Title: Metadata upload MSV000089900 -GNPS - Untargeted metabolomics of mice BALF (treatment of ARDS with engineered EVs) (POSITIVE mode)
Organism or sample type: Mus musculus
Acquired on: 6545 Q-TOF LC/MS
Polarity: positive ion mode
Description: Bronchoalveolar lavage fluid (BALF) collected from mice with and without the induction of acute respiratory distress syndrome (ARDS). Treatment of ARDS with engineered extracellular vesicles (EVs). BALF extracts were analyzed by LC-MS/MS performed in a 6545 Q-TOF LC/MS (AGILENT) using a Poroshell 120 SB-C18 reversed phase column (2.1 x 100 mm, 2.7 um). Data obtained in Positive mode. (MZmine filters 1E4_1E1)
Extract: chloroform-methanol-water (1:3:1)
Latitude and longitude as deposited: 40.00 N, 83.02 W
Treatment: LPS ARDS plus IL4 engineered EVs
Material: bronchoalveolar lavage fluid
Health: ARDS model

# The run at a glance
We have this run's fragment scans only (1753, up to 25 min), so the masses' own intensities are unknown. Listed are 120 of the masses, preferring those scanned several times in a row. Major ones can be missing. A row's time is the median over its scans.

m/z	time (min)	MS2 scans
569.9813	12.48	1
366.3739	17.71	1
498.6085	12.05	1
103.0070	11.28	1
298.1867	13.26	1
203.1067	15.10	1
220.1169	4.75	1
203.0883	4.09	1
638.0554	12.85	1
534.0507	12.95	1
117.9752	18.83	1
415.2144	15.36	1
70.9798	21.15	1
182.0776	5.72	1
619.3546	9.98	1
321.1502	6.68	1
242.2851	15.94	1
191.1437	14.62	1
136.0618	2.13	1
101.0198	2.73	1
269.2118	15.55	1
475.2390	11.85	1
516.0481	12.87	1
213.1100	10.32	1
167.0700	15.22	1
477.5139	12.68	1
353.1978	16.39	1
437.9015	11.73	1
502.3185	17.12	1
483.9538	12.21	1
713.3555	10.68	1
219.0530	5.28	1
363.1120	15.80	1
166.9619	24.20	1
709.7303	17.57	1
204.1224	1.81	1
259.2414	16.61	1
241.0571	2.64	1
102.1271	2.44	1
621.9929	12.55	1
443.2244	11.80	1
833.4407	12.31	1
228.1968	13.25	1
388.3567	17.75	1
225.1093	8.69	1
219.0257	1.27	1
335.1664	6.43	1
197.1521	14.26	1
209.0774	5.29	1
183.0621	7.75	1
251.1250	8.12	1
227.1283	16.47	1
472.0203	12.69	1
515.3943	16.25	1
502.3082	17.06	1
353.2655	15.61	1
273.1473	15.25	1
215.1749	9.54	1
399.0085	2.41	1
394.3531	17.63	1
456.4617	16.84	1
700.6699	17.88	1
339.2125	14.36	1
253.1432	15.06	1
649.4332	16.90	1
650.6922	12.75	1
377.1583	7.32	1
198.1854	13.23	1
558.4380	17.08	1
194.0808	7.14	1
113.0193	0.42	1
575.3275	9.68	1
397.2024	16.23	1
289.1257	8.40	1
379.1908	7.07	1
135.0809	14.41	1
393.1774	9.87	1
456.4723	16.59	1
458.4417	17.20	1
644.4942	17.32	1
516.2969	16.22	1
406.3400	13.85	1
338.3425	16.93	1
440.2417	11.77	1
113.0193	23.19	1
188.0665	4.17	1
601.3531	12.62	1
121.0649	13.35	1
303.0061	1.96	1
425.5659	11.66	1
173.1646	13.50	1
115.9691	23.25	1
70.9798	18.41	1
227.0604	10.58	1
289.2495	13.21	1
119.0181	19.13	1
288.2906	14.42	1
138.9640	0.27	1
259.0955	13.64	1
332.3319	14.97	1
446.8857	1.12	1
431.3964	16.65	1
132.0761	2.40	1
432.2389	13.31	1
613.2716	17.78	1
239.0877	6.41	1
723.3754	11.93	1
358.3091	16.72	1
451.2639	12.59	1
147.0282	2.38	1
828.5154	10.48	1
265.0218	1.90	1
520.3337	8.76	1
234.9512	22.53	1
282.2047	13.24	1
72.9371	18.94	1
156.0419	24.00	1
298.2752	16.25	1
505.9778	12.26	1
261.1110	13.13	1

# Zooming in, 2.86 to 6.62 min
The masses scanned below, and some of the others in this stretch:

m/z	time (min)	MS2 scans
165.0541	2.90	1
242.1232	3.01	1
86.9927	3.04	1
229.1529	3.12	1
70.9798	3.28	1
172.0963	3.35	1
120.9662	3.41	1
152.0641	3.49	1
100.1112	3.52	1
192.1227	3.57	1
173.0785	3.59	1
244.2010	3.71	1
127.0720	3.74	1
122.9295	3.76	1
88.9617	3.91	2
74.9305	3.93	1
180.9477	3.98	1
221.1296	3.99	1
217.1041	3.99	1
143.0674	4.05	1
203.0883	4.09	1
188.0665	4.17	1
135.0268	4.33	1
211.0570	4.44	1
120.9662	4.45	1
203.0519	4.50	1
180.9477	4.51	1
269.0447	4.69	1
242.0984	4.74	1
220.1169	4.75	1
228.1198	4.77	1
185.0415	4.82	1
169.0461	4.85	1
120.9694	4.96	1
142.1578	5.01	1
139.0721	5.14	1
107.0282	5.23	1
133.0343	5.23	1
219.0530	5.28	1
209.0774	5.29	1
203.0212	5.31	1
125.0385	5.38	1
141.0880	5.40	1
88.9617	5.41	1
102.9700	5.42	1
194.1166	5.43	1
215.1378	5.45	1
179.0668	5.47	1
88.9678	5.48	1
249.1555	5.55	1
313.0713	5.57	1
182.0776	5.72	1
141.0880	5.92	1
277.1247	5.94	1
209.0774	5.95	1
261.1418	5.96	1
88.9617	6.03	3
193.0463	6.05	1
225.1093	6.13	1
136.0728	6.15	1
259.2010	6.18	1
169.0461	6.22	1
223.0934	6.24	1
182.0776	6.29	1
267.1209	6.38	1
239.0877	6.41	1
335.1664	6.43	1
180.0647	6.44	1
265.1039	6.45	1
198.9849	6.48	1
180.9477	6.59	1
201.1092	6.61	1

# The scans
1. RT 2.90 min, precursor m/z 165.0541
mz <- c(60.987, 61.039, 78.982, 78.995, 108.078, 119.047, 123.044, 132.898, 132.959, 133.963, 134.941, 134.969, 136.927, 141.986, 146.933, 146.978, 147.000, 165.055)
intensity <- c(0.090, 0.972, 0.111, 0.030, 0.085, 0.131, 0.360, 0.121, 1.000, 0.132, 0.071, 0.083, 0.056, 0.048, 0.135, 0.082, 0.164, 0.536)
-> Ion formula C9H9O3+; adduct and structure open. This scan alone may not settle the call. Some main peaks are unassigned, so the spectrum may be mixed.

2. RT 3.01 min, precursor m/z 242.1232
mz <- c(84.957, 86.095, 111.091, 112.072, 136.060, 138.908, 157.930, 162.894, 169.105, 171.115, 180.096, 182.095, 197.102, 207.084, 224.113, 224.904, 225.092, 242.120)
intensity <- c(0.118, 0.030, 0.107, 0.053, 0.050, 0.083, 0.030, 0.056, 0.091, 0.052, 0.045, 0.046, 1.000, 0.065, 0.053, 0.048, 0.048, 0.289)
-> Likely formula C9H15N5O3 ([M+H]+, ion C9H16N5O3+). This scan alone may not settle the call.
Fragment ions:
- 111.091 C6H11N2+ (loss of C3H5N3O3)
- 136.060 C5H6N5+ (loss of C4H10O3)
- 197.102 C8H13N4O2+ (loss of CH3NO)
- 224.113 C9H14N5O2+ (loss of H2O)
Possible structures for C9H15N5O3 [M+H]+ (probability):
- [(4-butyl-2,5-dioxoimidazolidin-4-yl)methylideneamino]urea, CCCCC1(C=NNC(N)=O)NC(=O)NC1=O, p=0.17
- none of these, p=0.83

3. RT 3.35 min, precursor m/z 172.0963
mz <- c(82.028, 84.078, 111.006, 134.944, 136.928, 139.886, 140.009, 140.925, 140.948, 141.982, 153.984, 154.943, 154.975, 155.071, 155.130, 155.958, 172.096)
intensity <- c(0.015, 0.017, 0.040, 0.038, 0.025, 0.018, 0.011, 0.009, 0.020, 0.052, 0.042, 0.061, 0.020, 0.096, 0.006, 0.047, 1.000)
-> Best ion formula, uncertain: C8H14NO3+.

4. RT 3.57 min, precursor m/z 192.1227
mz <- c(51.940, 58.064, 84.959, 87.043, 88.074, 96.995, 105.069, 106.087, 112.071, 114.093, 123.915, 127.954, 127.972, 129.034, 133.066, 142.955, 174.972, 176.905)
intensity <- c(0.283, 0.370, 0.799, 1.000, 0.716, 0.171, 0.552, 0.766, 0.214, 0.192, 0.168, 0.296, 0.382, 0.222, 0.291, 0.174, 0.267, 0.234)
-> Best ion formula, uncertain: C8H18NO4+.

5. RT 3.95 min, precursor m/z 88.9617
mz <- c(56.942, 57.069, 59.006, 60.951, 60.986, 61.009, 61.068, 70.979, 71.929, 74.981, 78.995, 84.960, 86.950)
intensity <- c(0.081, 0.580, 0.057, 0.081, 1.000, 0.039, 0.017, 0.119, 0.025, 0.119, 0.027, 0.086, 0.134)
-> Likely inorganic or metal-containing ion.

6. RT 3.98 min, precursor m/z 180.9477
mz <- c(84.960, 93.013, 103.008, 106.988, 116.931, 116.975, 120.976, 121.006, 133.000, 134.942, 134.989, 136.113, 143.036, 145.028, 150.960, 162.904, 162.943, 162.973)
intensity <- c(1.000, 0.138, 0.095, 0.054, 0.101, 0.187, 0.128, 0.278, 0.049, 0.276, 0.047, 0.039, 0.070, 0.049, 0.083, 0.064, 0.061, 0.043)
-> Likely inorganic or metal-containing ion.

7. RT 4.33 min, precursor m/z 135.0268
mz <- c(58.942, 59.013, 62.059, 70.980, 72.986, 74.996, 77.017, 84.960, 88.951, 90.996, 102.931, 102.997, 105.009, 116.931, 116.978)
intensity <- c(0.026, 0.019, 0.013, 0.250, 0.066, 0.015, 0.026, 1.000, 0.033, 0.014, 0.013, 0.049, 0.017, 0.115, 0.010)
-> Likely inorganic or metal-containing ion.

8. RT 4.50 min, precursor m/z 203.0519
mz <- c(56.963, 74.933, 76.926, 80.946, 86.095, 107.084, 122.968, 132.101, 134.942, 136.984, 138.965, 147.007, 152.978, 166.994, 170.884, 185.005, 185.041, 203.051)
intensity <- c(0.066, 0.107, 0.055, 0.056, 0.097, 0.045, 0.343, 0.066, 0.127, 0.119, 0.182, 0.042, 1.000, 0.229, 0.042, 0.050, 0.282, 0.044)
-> Likely formula C6H12O6 ([M+Na]+, ion C6H12NaO6+). Some main peaks are unassigned, so the spectrum may be mixed.

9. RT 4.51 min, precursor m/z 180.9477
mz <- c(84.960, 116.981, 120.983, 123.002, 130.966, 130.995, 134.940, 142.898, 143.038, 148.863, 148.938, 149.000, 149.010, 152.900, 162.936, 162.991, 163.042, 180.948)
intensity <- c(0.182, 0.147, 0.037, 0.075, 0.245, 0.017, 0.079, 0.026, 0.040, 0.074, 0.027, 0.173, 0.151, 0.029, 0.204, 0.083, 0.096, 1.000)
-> Likely inorganic or metal-containing ion.

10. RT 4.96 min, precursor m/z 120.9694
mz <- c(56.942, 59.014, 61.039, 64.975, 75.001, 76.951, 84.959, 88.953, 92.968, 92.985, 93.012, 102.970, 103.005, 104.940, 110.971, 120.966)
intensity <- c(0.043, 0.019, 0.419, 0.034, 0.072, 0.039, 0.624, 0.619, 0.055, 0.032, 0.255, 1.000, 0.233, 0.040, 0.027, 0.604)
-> Likely inorganic or metal-containing ion.

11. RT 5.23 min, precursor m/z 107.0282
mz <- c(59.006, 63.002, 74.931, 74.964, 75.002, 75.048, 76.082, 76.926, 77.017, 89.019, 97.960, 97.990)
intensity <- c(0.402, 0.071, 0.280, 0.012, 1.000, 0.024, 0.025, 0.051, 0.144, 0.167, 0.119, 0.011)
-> Precursor loses H2O to 89.019, CH2O to 77.017, CH4O to 75.002. No confident formula. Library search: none.

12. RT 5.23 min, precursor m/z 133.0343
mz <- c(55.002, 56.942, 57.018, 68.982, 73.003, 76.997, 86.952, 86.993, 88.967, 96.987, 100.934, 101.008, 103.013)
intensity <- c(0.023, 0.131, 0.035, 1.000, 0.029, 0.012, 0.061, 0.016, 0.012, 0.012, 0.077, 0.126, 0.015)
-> Probably not a sample metabolite as such: magnesium adduct ion, MgC3H9O4+.

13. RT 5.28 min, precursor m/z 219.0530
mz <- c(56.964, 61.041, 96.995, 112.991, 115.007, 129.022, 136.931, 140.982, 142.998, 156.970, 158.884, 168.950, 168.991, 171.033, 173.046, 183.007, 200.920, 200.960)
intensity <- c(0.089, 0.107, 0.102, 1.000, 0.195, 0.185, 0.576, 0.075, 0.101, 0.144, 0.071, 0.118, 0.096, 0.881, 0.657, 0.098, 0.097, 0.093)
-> Probably not a sample metabolite as such: calcium adduct ion, CaC7H15O5+.

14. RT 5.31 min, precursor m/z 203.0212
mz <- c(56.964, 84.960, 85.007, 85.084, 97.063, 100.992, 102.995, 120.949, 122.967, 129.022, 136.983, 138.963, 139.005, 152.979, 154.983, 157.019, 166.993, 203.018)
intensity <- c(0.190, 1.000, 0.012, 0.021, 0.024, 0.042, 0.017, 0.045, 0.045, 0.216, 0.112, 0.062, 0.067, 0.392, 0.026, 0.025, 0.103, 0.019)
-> Likely inorganic or metal-containing ion.

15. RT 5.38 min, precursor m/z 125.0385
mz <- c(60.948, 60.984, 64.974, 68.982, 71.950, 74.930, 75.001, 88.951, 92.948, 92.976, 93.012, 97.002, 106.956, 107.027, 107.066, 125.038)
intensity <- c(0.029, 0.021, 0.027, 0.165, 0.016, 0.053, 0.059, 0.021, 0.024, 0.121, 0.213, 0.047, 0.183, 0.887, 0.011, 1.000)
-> Probably not a sample metabolite as such: aluminium adduct ion, AlC2H10O4+.

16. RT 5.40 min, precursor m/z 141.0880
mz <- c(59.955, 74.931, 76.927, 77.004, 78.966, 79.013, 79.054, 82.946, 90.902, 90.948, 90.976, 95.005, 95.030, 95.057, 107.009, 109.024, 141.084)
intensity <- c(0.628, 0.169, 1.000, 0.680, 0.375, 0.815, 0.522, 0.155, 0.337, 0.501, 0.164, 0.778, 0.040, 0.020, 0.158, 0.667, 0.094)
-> Best ion formula, uncertain: C6H14NaO2+. Some main peaks are unassigned, so the spectrum may be mixed.

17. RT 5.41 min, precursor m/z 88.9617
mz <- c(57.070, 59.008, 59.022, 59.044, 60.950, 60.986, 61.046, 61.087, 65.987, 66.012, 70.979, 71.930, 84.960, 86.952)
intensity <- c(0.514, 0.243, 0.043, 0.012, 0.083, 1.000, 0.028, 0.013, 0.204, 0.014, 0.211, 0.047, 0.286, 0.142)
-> Likely inorganic or metal-containing ion.

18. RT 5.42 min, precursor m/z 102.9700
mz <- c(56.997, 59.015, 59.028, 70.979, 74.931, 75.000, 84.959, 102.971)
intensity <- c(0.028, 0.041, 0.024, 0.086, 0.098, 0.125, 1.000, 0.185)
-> Likely inorganic or metal-containing ion.

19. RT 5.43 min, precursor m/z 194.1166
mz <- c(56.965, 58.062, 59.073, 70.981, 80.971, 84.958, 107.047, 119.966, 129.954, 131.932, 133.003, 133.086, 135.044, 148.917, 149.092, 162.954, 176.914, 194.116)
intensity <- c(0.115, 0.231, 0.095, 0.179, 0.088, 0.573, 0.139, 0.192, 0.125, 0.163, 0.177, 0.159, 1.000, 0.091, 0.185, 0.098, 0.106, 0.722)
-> Ion formula C11H16NO2+; adduct and structure open. Some main peaks are unassigned, so the spectrum may be mixed.

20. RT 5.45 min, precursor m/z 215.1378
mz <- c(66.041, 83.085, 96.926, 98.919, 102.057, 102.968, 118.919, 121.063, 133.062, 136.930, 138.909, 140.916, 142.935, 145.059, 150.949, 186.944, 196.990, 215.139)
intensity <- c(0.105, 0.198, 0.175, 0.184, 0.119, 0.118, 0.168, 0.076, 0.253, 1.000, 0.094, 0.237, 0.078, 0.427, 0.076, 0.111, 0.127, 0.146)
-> No confident formula. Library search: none.

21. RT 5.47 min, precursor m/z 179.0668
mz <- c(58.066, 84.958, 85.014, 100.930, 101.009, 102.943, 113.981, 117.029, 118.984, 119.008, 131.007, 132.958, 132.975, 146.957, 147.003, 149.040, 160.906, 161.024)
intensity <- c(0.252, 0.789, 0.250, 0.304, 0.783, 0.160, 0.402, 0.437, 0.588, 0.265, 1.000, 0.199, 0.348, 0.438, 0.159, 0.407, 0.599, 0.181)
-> No confident formula. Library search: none.

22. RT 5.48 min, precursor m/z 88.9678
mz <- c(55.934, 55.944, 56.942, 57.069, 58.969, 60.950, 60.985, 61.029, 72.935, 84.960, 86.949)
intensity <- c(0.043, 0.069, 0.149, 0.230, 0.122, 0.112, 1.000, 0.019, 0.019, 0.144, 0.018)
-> Likely inorganic or metal-containing ion.

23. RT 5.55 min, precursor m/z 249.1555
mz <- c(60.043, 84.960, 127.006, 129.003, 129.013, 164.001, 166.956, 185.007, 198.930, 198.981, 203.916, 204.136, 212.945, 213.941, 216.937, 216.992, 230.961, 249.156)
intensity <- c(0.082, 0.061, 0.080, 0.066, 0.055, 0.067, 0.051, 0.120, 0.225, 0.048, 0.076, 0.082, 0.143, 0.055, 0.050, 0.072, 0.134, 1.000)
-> Precursor loses CH3NO to 204.136. No confident formula. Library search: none.

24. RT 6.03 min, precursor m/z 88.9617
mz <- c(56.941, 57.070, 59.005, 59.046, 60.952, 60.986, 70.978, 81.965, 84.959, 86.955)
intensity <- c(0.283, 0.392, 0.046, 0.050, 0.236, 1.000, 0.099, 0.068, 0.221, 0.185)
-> Likely inorganic or metal-containing ion.

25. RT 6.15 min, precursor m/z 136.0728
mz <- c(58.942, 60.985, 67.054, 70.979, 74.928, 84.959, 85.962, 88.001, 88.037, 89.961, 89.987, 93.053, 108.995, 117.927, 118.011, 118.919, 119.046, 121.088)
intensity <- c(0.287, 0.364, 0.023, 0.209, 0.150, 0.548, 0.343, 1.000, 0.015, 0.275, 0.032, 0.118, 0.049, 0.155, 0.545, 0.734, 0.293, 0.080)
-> Ion formula C6H11NNaO+; adduct and structure open. Another ion of the same compound would help confirm this. Some main peaks are unassigned, so the spectrum may be mixed.

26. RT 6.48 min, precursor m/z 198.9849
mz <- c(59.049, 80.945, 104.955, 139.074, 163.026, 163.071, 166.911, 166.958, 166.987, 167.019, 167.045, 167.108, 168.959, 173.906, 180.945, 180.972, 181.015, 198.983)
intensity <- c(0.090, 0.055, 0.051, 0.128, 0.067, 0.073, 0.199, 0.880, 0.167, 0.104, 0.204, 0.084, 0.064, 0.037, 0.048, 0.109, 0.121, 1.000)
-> Likely inorganic or metal-containing ion. This scan alone may not settle the call.

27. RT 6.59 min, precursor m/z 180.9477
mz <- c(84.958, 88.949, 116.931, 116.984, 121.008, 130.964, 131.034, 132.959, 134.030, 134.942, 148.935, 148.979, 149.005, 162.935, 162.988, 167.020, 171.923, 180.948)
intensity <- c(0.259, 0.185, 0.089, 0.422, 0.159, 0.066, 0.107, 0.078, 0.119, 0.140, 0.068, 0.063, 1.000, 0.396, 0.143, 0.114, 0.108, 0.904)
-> Likely inorganic or metal-containing ion.

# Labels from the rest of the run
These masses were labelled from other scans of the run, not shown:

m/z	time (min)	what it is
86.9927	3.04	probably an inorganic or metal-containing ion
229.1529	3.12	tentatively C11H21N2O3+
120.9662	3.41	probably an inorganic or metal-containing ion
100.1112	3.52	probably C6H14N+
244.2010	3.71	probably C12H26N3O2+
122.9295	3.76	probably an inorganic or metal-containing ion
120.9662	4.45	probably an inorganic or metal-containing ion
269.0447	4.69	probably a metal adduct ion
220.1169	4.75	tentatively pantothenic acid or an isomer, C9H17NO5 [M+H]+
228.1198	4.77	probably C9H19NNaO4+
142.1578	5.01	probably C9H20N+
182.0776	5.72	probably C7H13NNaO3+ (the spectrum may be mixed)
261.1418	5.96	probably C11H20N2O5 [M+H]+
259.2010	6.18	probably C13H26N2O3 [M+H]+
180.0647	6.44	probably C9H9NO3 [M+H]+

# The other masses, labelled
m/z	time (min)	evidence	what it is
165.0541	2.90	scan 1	probably C9H9O3+ (the spectrum may be mixed)
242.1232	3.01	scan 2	probably C9H15N5O3 [M+H]+
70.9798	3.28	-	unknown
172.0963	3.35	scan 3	tentatively C8H14NO3+
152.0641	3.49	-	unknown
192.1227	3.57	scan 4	tentatively C8H18NO4+
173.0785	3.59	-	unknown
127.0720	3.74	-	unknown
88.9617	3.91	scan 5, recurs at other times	probably an inorganic or metal-containing ion (perhaps background, or a peak's tail)
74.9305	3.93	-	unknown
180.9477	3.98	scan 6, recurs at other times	probably an inorganic or metal-containing ion (perhaps background, or a peak's tail)
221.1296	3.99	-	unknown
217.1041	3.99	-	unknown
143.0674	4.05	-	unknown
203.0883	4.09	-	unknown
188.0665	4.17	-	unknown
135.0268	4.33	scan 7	probably an inorganic or metal-containing ion
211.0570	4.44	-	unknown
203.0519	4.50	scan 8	probably C6H12O6 [M+Na]+ (the spectrum may be mixed)
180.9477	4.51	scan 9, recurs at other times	probably an inorganic or metal-containing ion (perhaps background, or a peak's tail)
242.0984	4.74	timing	probably [M+Na]+ of the molecule that gives 220.1169 (tentatively pantothenic acid or an isomer)
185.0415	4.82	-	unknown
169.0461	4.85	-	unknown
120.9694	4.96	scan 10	probably an inorganic or metal-containing ion
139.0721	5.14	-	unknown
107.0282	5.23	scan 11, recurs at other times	unknown (perhaps background, or a peak's tail)
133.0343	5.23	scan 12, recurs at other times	probably a magnesium adduct ion (perhaps background, or a peak's tail)
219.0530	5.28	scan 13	probably a calcium adduct ion
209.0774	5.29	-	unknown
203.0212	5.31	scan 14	probably an inorganic or metal-containing ion
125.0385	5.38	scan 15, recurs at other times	probably an aluminium adduct ion (perhaps background, or a peak's tail)
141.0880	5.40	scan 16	tentatively C6H14NaO2+ (the spectrum may be mixed)
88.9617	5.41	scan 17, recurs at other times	probably an inorganic or metal-containing ion (perhaps background, or a peak's tail)
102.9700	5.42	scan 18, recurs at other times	probably an inorganic or metal-containing ion (perhaps background, or a peak's tail)
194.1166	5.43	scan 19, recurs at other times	probably C11H16NO2+ (the spectrum may be mixed) (perhaps background, or a peak's tail)
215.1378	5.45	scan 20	unknown
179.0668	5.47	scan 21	unknown
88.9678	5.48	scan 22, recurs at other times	probably an inorganic or metal-containing ion (perhaps background, or a peak's tail)
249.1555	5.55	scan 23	unknown
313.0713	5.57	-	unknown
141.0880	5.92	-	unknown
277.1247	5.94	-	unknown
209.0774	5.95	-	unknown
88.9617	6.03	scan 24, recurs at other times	probably an inorganic or metal-containing ion (perhaps background, or a peak's tail)
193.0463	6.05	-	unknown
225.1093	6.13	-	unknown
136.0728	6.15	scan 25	probably C6H11NNaO+ (the spectrum may be mixed)
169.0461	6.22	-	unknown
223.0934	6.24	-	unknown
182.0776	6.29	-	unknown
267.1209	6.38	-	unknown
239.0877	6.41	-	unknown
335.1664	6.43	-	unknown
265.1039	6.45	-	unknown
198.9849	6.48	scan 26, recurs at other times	probably an inorganic or metal-containing ion (perhaps background, or a peak's tail)
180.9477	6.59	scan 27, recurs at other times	probably an inorganic or metal-containing ion (perhaps background, or a peak's tail)
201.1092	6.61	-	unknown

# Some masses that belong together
- At 4.75 min, 2 masses probably come from one molecule, tentatively pantothenic acid or an isomer (C9H17NO5): 220.1169 [M+H]+ and 242.0984 [M+Na]+.